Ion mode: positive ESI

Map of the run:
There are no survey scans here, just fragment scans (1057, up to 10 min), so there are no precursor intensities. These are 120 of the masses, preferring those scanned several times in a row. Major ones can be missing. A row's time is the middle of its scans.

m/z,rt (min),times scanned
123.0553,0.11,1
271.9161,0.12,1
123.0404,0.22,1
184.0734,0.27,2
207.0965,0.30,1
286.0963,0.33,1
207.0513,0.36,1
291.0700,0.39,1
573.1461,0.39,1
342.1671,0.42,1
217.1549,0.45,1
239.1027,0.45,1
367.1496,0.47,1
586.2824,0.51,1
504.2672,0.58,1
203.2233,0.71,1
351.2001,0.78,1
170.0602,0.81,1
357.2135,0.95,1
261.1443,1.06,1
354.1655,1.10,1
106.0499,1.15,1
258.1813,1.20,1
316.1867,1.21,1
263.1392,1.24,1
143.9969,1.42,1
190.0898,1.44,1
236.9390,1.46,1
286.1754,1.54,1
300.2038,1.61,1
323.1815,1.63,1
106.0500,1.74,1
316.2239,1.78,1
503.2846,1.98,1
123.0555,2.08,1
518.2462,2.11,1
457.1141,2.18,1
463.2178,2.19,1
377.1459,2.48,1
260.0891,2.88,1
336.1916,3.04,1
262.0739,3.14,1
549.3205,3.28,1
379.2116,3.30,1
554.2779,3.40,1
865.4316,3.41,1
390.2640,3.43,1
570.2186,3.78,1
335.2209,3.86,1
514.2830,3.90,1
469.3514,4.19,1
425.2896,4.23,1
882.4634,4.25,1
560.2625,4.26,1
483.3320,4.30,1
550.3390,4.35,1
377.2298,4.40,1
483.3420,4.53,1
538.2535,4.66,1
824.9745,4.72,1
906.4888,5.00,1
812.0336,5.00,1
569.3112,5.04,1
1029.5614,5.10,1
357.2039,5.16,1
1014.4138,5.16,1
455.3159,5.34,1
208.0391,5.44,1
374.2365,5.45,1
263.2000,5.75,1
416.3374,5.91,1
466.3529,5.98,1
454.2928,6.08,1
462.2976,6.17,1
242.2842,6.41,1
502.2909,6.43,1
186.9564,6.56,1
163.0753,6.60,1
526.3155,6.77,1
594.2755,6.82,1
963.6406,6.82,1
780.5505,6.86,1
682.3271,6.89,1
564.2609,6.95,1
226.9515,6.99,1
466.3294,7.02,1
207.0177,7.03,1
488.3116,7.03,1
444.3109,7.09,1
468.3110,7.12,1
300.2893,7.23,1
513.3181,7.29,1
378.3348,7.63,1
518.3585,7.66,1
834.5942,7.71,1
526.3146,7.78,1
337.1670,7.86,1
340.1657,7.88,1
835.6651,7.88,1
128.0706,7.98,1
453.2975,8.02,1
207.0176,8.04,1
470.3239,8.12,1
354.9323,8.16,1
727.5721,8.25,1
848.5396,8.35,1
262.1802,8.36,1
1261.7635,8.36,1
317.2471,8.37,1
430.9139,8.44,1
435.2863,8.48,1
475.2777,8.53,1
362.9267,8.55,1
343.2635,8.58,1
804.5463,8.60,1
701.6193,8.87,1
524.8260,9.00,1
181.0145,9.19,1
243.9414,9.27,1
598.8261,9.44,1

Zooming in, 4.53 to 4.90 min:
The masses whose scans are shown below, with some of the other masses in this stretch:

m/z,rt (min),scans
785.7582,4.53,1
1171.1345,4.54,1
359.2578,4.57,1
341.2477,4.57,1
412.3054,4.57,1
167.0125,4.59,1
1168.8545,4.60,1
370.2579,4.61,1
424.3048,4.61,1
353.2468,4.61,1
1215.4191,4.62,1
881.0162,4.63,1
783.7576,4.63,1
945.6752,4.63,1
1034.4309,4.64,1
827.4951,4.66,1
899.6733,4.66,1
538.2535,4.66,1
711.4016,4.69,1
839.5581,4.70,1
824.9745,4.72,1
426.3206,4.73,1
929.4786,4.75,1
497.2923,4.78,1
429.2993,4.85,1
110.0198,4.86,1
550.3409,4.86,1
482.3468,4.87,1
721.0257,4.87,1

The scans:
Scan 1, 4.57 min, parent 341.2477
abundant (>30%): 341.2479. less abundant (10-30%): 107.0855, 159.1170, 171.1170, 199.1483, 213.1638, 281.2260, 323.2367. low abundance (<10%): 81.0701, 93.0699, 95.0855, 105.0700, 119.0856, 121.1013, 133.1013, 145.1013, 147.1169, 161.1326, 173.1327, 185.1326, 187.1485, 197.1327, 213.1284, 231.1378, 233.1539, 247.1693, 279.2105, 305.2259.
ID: Ion formula C23H33O2+; adduct and structure open. Confidence 1.00. Likely class: Steroids and steroid derivatives.
Peak formulas, by exact mass: m/z 341.2479 C23H33O2+ (precursor); m/z 323.2367 C23H31O+ loss of H2O; m/z 305.2259 C23H29+ loss of 2 H2O; m/z 281.2260 C21H29+ loss of C2H4O2; m/z 279.2105 C21H27+ loss of C2H6O2; m/z 247.1693 C16H23O2+ loss of C7H10; m/z 233.1539 C15H21O2+ loss of C8H12; m/z 231.1378 C15H19O2+ loss of C8H14; m/z 213.1638 C16H21+ loss of C7H12O2; m/z 213.1284 C15H17O+ loss of C8H16O; m/z 199.1483 C15H19+ loss of C8H14O2; m/z 197.1327 C15H17+ loss of C8H16O2; m/z 187.1485 C14H19+ loss of C9H14O2; m/z 185.1326 C14H17+ loss of C9H16O2; m/z 173.1327 C13H17+ loss of C10H16O2; m/z 171.1170 C13H15+ loss of C10H18O2; m/z 161.1326 C12H17+ loss of C11H16O2; m/z 159.1170 C12H15+ loss of C11H18O2; m/z 147.1169 C11H15+ loss of C12H18O2; m/z 145.1013 C11H13+ loss of C12H20O2; m/z 133.1013 C10H13+; m/z 121.1013 C9H13+; m/z 119.0856 C9H11+; m/z 107.0855 C8H11+; m/z 105.0700 C8H9+; m/z 95.0855 C7H11+; m/z 93.0699 C7H9+; m/z 81.0701 C6H9+

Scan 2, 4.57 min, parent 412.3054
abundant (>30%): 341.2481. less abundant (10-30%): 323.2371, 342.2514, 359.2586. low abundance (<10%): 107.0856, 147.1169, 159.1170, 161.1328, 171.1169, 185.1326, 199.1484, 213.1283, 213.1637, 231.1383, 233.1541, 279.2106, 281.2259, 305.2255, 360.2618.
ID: Tentatively Norcholic acid, CC(CC(=O)O)C1CCC2C3C(O)CC4CC(O)CCC4(C)C3CC(O)C12C (C23H38O5, [M+NH4]+). Confidence 0.53. Likely class: Steroids and steroid derivatives.
Peak formulas, by exact mass: m/z 359.2586 C23H35O3+ loss of 2 H2O + NH3; m/z 341.2481 C23H33O2+; m/z 323.2371 C23H31O+; m/z 281.2259 C21H29+; m/z 213.1637 C16H21+; m/z 213.1283 C15H17O+; m/z 171.1169 C13H15+; m/z 159.1170 C12H15+
Possible structures for C23H38O5 [M+NH4]+ (probability): Norcholic acid, CC(CC(=O)O)C1CCC2C3C(O)CC4CC(O)CCC4(C)C3CC(O)C12C (53%); CC(CCC(=O)O)C1CCC2C1C(O)CC1C2C(O)CC2CC(O)CCC21C (8%); CC(CCC(=O)O)C1CCC2C3C(O)CC4CC(O)CCC4C3CC(O)C12C (5%); Noravicholic acid, CC(CC(=O)O)C1C(O)CC2C3C(O)CC4CC(O)CCC4(C)C3CCC21C (4%); CC(CCC(=O)O)C1C(O)CC2C1CCC1C2C(O)CC2CC(O)CCC21C (4%); none of these (26%)

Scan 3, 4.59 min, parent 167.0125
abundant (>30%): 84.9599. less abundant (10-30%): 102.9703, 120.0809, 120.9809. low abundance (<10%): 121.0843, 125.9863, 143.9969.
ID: Probably not a sample metabolite as such: calcium adduct ion, CaC5H7N2O2+. Confidence 0.86.

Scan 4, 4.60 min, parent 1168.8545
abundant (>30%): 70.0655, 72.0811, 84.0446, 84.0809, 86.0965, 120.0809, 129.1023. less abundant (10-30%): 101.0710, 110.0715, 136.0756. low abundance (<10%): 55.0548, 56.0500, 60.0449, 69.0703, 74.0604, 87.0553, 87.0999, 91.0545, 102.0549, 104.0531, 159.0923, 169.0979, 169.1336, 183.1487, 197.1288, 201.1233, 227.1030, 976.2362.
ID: Low-mass fragments fit 129.1023 C6H13N2O+, 120.0809 C8H10N+, 110.0715 C5H8N3+, 102.0549 C4H8NO2+, 101.0710 C4H9N2O+, 86.0965 C5H12N+, 84.0809 C5H10N+, 84.0446 C4H6NO+, 72.0811 C4H10N+, 70.0655 C4H8N+, 69.0703 C5H9+. Often a marker: 120.0809 (phenylalanine immonium), 110.0715 (histidine immonium), 86.0965 (leucine or isoleucine immonium); isomers are possible.

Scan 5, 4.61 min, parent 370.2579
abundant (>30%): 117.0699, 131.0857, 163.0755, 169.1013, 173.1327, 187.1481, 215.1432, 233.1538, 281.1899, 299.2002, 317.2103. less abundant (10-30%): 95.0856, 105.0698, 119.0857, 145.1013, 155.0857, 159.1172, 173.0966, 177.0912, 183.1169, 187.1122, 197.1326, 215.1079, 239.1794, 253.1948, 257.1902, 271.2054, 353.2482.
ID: Ion formula C20H36NO5+; adduct and structure open. Confidence 1.00. Likely class: Fatty Acyls.
Peak formulas, by exact mass: m/z 317.2103 C20H29O3+ loss of 2 H2O + NH3; m/z 299.2002 C20H27O2+; m/z 281.1899 C20H25O+; m/z 271.2054 C19H27O+; m/z 257.1902 C18H25O+; m/z 253.1948 C19H25+; m/z 239.1794 C18H23+; m/z 197.1326 C15H17+; m/z 187.1481 C14H19+; m/z 187.1122 C13H15O+; m/z 183.1169 C14H15+; m/z 177.0912 C11H13O2+; m/z 173.1327 C13H17+; m/z 173.0966 C12H13O+; m/z 169.1013 C13H13+; m/z 163.0755 C10H11O2+; m/z 159.1172 C12H15+; m/z 155.0857 C12H11+; m/z 145.1013 C11H13+; m/z 131.0857 C10H11+; m/z 119.0857 C9H11+; m/z 117.0699 C9H9+; m/z 105.0698 C8H9+; m/z 95.0856 C7H11+

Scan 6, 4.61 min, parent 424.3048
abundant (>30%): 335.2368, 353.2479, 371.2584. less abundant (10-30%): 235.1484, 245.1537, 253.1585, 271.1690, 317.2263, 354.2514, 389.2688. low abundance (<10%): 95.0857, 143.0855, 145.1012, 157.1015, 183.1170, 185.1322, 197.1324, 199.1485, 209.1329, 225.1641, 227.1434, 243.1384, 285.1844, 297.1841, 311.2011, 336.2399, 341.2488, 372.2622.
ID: Tentatively 7-Ketodeoxycholic acid, CC(CCC(=O)O)C1CCC2C3C(=O)CC4CC(O)CCC4(C)C3CC(O)C12C (C24H38O5, [M+NH4]+). Confidence 0.67. Likely class: Steroids and steroid derivatives.
Peak formulas, by exact mass: m/z 389.2688 C24H37O4+ loss of H2O + NH3; m/z 371.2584 C24H35O3+ loss of 2 H2O + NH3; m/z 353.2479 C24H33O2+; m/z 341.2488 C23H33O2+; m/z 335.2368 C24H31O+; m/z 311.2011 C21H27O2+; m/z 227.1434 C16H19O+; m/z 225.1641 C17H21+; m/z 209.1329 C16H17+; m/z 199.1485 C15H19+; m/z 197.1324 C15H17+; m/z 185.1322 C14H17+; m/z 157.1015 C12H13+; m/z 145.1012 C11H13+; m/z 143.0855 C11H11+; m/z 95.0857 C7H11+
Possible structures for C24H38O5 [M+NH4]+ (probability): 7-Ketodeoxycholic acid, CC(CCC(=O)O)C1CCC2C3C(=O)CC4CC(O)CCC4(C)C3CC(O)C12C (67%); none of these (33%)

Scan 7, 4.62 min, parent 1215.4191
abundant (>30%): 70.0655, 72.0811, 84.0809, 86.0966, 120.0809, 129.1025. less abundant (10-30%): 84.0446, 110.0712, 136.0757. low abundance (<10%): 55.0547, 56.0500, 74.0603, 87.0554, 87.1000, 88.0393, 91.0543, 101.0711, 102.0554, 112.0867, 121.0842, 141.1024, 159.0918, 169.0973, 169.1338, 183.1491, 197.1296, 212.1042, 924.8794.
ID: Low-mass fragments fit 169.1338 C9H17N2O+, 129.1025 C6H13N2O+, 120.0809 C8H10N+, 110.0712 C5H8N3+, 102.0554 C4H8NO2+, 86.0966 C5H12N+, 84.0809 C5H10N+, 84.0446 C4H6NO+, 72.0811 C4H10N+, 70.0655 C4H8N+, 56.0500 C3H6N+. Often a marker: 120.0809 (phenylalanine immonium), 110.0712 (histidine immonium), 86.0966 (leucine or isoleucine immonium); isomers are possible.

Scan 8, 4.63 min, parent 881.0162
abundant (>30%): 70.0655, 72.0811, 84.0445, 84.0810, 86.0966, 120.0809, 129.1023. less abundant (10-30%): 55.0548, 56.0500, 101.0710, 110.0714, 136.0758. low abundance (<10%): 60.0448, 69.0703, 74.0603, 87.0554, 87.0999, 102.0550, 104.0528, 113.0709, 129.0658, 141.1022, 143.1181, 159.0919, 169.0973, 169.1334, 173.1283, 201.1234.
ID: Low-mass fragments fit 159.0919 C10H11N2+, 136.0758 C8H10NO+, 129.1023 C6H13N2O+, 120.0809 C8H10N+, 110.0714 C5H8N3+, 102.0550 C4H8NO2+, 101.0710 C4H9N2O+, 87.0554 C3H7N2O+, 86.0966 C5H12N+, 84.0810 C5H10N+, 84.0445 C4H6NO+, 74.0603 C3H8NO+, 72.0811 C4H10N+, 70.0655 C4H8N+, 69.0703 C5H9+, 56.0500 C3H6N+, 55.0548 C4H7+. Often a marker: 136.0758 (tyrosine immonium), 120.0809 (phenylalanine immonium), 110.0714 (histidine immonium); isomers are possible.

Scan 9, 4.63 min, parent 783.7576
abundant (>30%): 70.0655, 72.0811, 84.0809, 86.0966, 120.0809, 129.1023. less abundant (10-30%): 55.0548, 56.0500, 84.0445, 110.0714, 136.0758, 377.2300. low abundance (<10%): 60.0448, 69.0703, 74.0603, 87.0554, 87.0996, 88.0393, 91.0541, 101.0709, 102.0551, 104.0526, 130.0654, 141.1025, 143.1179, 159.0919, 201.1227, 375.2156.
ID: Low-mass fragments fit 159.0919 C10H11N2+, 141.1025 C7H13N2O+, 136.0758 C8H10NO+, 129.1023 C6H13N2O+, 120.0809 C8H10N+, 110.0714 C5H8N3+, 102.0551 C4H8NO2+, 101.0709 C4H9N2O+, 87.0554 C3H7N2O+, 86.0966 C5H12N+, 84.0809 C5H10N+, 84.0445 C4H6NO+, 74.0603 C3H8NO+, 72.0811 C4H10N+, 70.0655 C4H8N+, 69.0703 C5H9+, 60.0448 C2H6NO+, 56.0500 C3H6N+, 55.0548 C4H7+. Often a marker: 136.0758 (tyrosine immonium), 120.0809 (phenylalanine immonium), 110.0714 (histidine immonium); isomers are possible.

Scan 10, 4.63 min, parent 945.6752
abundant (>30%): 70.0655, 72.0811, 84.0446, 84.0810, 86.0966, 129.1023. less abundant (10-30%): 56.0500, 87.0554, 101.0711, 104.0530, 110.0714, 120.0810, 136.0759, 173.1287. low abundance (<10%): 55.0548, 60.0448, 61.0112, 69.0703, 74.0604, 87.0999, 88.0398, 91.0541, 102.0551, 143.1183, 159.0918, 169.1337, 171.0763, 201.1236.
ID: Low-mass fragments fit 173.1287 C8H17N2O2+, 136.0759 C8H10NO+, 129.1023 C6H13N2O+, 120.0810 C8H10N+, 110.0714 C5H8N3+, 102.0551 C4H8NO2+, 101.0711 C4H9N2O+, 87.0554 C3H7N2O+, 86.0966 C5H12N+, 84.0810 C5H10N+, 84.0446 C4H6NO+, 74.0604 C3H8NO+, 72.0811 C4H10N+, 70.0655 C4H8N+, 69.0703 C5H9+, 56.0500 C3H6N+, 55.0548 C4H7+. Often a marker: 136.0759 (tyrosine immonium), 120.0810 (phenylalanine immonium), 110.0714 (histidine immonium); isomers are possible.

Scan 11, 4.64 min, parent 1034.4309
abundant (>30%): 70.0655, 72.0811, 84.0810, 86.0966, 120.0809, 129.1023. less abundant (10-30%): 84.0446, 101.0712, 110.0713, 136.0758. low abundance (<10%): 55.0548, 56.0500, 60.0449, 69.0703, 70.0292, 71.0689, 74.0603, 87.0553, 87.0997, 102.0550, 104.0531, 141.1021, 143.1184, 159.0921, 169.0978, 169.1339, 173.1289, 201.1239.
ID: Low-mass fragments fit 169.1339 C9H17N2O+, 159.0921 C10H11N2+, 136.0758 C8H10NO+, 129.1023 C6H13N2O+, 120.0809 C8H10N+, 110.0713 C5H8N3+, 102.0550 C4H8NO2+, 101.0712 C4H9N2O+, 87.0553 C3H7N2O+, 86.0966 C5H12N+, 84.0810 C5H10N+, 84.0446 C4H6NO+, 74.0603 C3H8NO+, 72.0811 C4H10N+, 70.0655 C4H8N+, 69.0703 C5H9+, 56.0500 C3H6N+, 55.0548 C4H7+. Often a marker: 136.0758 (tyrosine immonium), 120.0809 (phenylalanine immonium), 110.0713 (histidine immonium); isomers are possible.

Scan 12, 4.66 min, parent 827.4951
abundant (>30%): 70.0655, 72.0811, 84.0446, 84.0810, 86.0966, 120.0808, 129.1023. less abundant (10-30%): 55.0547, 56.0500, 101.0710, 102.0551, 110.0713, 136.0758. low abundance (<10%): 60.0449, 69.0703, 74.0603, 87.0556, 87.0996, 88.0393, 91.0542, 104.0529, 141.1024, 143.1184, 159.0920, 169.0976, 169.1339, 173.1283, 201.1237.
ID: Low-mass fragments fit 159.0920 C10H11N2+, 136.0758 C8H10NO+, 129.1023 C6H13N2O+, 120.0808 C8H10N+, 110.0713 C5H8N3+, 102.0551 C4H8NO2+, 101.0710 C4H9N2O+, 87.0556 C3H7N2O+, 86.0966 C5H12N+, 84.0810 C5H10N+, 84.0446 C4H6NO+, 74.0603 C3H8NO+, 72.0811 C4H10N+, 70.0655 C4H8N+, 69.0703 C5H9+, 60.0449 C2H6NO+, 56.0500 C3H6N+, 55.0547 C4H7+. Often a marker: 136.0758 (tyrosine immonium), 120.0808 (phenylalanine immonium), 110.0713 (histidine immonium); isomers are possible.

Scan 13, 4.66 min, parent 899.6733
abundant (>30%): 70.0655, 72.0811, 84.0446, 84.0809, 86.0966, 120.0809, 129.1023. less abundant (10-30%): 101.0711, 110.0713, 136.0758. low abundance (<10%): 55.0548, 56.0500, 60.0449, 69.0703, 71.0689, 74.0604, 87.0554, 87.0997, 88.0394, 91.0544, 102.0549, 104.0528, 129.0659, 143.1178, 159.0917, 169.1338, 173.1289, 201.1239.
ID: Low-mass fragments fit 173.1289 C8H17N2O2+, 159.0917 C10H11N2+, 136.0758 C8H10NO+, 129.1023 C6H13N2O+, 120.0809 C8H10N+, 110.0713 C5H8N3+, 102.0549 C4H8NO2+, 101.0711 C4H9N2O+, 87.0554 C3H7N2O+, 86.0966 C5H12N+, 84.0809 C5H10N+, 84.0446 C4H6NO+, 74.0604 C3H8NO+, 72.0811 C4H10N+, 70.0655 C4H8N+, 69.0703 C5H9+, 60.0449 C2H6NO+, 56.0500 C3H6N+, 55.0548 C4H7+. Often a marker: 136.0758 (tyrosine immonium), 120.0809 (phenylalanine immonium), 110.0713 (histidine immonium); isomers are possible.

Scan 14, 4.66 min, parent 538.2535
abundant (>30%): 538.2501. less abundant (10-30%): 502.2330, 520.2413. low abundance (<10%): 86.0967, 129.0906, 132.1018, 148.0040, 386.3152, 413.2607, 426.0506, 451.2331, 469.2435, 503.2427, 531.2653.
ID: Tentative composition C30H34F2N3O4+. A better scan would help confirm this. Confidence 0.60.
Peak formulas, by exact mass: m/z 538.2501 C30H34F2N3O4+ (precursor); m/z 520.2413 C30H32F2N3O3+ loss of H2O; m/z 502.2330 C30H30F2N3O2+ loss of 2 H2O; m/z 469.2435 C28H33F2NO3+•; m/z 132.1018 C6H14NO2+; m/z 129.0906 C7H13O2+; m/z 86.0967 C5H12N+
Possible structures for C30H33F2N3O4 [M+H]+ (probability): CC(C)(O)c1ccc(CN2CCC(c3ccc4ncc(C5CCC(=O)NC5=O)cc4c3F)C(C)(O)C2)cc1F (6%); Cc1cccc(C(F)F)c1Oc1ccc(C(C)(C)O)cc1-c1cn(C)c(=O)c2[nH]c(C(=O)NC(C)(C)C)cc12 (4%); none of these (90%)

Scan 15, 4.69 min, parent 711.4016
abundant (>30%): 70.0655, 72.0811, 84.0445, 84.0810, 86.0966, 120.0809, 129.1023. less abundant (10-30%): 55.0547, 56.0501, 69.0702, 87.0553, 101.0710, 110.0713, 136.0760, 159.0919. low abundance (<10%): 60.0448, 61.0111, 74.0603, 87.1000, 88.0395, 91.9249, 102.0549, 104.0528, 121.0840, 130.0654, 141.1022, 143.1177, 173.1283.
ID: Low-mass fragments fit 159.0919 C10H11N2+, 136.0760 C8H10NO+, 129.1023 C6H13N2O+, 120.0809 C8H10N+, 110.0713 C5H8N3+, 102.0549 C4H8NO2+, 101.0710 C4H9N2O+, 87.0553 C3H7N2O+, 86.0966 C5H12N+, 84.0810 C5H10N+, 84.0445 C4H6NO+, 74.0603 C3H8NO+, 72.0811 C4H10N+, 70.0655 C4H8N+, 69.0702 C5H9+, 56.0501 C3H6N+, 55.0547 C4H7+. Often a marker: 136.0760 (tyrosine immonium), 120.0809 (phenylalanine immonium), 110.0713 (histidine immonium); isomers are possible.

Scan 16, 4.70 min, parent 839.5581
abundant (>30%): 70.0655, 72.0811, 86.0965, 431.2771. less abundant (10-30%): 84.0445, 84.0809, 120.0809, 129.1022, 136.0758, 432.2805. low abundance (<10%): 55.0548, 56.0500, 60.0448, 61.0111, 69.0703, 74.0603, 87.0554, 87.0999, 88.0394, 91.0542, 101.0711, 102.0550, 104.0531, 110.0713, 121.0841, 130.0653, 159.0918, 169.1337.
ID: Low-mass fragments fit 159.0918 C10H11N2+, 136.0758 C8H10NO+, 129.1022 C6H13N2O+, 120.0809 C8H10N+, 110.0713 C5H8N3+, 102.0550 C4H8NO2+, 101.0711 C4H9N2O+, 86.0965 C5H12N+, 84.0809 C5H10N+, 84.0445 C4H6NO+, 74.0603 C3H8NO+, 72.0811 C4H10N+, 70.0655 C4H8N+, 56.0500 C3H6N+. Often a marker: 120.0809 (phenylalanine immonium), 86.0965 (leucine or isoleucine immonium), 84.0809 (lysine or pipecolate immonium); isomers are possible.

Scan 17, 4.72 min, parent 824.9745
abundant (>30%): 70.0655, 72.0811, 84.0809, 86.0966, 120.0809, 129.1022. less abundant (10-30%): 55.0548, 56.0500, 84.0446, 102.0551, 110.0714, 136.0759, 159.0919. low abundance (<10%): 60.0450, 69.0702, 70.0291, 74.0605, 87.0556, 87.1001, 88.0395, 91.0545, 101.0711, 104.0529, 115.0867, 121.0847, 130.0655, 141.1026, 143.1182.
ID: Low-mass fragments fit 159.0919 C10H11N2+, 136.0759 C8H10NO+, 129.1022 C6H13N2O+, 120.0809 C8H10N+, 110.0714 C5H8N3+, 102.0551 C4H8NO2+, 101.0711 C4H9N2O+, 87.0556 C3H7N2O+, 86.0966 C5H12N+, 84.0809 C5H10N+, 84.0446 C4H6NO+, 74.0605 C3H8NO+, 72.0811 C4H10N+, 70.0655 C4H8N+, 69.0702 C5H9+, 56.0500 C3H6N+, 55.0548 C4H7+. Often a marker: 136.0759 (tyrosine immonium), 120.0809 (phenylalanine immonium), 110.0714 (histidine immonium); isomers are possible.

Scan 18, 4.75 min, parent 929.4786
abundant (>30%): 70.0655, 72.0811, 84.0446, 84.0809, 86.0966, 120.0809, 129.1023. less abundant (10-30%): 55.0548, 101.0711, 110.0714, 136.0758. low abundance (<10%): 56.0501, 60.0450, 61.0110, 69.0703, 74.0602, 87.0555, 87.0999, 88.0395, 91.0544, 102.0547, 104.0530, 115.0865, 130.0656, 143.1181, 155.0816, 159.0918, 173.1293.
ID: Low-mass fragments fit 159.0918 C10H11N2+, 155.0816 C7H11N2O2+, 136.0758 C8H10NO+, 129.1023 C6H13N2O+, 120.0809 C8H10N+, 110.0714 C5H8N3+, 102.0547 C4H8NO2+, 101.0711 C4H9N2O+, 87.0555 C3H7N2O+, 86.0966 C5H12N+, 84.0809 C5H10N+, 84.0446 C4H6NO+, 74.0602 C3H8NO+, 72.0811 C4H10N+, 70.0655 C4H8N+, 69.0703 C5H9+, 60.0450 C2H6NO+, 56.0501 C3H6N+, 55.0548 C4H7+. Often a marker: 136.0758 (tyrosine immonium), 120.0809 (phenylalanine immonium), 110.0714 (histidine immonium); isomers are possible.

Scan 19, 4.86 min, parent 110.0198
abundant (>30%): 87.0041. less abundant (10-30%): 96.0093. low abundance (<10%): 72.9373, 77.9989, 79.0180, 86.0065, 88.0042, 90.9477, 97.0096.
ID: Reads as inorganic or metal-containing ion. A better scan would help confirm this. Confidence 0.90.

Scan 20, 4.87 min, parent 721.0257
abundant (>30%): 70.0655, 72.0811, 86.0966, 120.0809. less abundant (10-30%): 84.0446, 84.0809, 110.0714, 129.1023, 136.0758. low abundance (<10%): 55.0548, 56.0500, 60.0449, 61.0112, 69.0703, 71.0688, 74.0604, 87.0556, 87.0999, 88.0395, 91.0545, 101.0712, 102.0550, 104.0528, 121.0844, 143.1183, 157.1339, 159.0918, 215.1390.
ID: Low-mass fragments fit 143.1183 C7H15N2O+, 136.0758 C8H10NO+, 129.1023 C6H13N2O+, 120.0809 C8H10N+, 110.0714 C5H8N3+, 102.0550 C4H8NO2+, 101.0712 C4H9N2O+, 86.0966 C5H12N+, 84.0809 C5H10N+, 84.0446 C4H6NO+, 74.0604 C3H8NO+, 72.0811 C4H10N+, 70.0655 C4H8N+, 56.0500 C3H6N+, 55.0548 C4H7+. Often a marker: 136.0758 (tyrosine immonium), 120.0809 (phenylalanine immonium), 110.0714 (histidine immonium); isomers are possible.

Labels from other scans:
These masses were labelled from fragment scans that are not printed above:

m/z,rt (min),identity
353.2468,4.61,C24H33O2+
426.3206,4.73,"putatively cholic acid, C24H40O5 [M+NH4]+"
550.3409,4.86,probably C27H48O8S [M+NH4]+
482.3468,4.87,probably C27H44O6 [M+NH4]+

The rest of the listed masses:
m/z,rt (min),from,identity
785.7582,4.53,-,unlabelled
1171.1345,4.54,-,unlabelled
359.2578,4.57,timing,probably [M+H-2H2O]+ of the molecule that gives 412.3054 (tentatively Norcholic acid)
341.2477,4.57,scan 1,C23H33O2+
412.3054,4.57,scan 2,"tentatively Norcholic acid, C23H38O5 [M+NH4]+"
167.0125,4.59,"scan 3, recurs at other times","probably a calcium adduct ion (perhaps background, or a peak's tail)"
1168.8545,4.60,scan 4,unlabelled
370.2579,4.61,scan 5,C20H36NO5+
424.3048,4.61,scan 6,"tentatively 7-Ketodeoxycholic acid, C24H38O5 [M+NH4]+"
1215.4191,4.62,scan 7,unlabelled
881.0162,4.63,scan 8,unlabelled
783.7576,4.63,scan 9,unlabelled
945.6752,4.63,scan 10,unlabelled
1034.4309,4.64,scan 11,unlabelled
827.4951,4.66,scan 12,unlabelled
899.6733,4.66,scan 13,unlabelled
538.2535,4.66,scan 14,tentatively C30H34F2N3O4+
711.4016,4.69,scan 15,unlabelled
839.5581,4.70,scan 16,unlabelled
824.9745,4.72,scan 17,unlabelled
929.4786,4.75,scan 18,unlabelled
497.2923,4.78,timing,probably [M+H-2H2O]+ of the molecule that gives 550.3409 (C27H48O8S)
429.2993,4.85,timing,probably [M+H-2H2O]+ of the molecule that gives 482.3468 (C27H44O6)
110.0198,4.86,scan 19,probably an inorganic or metal-containing ion
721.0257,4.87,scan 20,unlabelled

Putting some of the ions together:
- At 4.57 min, 2 masses probably come from one molecule, tentatively Norcholic acid (C23H38O5): 412.3054 [M+NH4]+ and 359.2578 [M+H-2H2O]+.
- At 4.86 min, 2 masses probably come from one molecule, C27H48O8S: 550.3409 [M+NH4]+ and 497.2923 [M+H-2H2O]+.
- At 4.87 min, 2 masses probably come from one molecule, C27H44O6: 482.3468 [M+NH4]+ and 429.2993 [M+H-2H2O]+.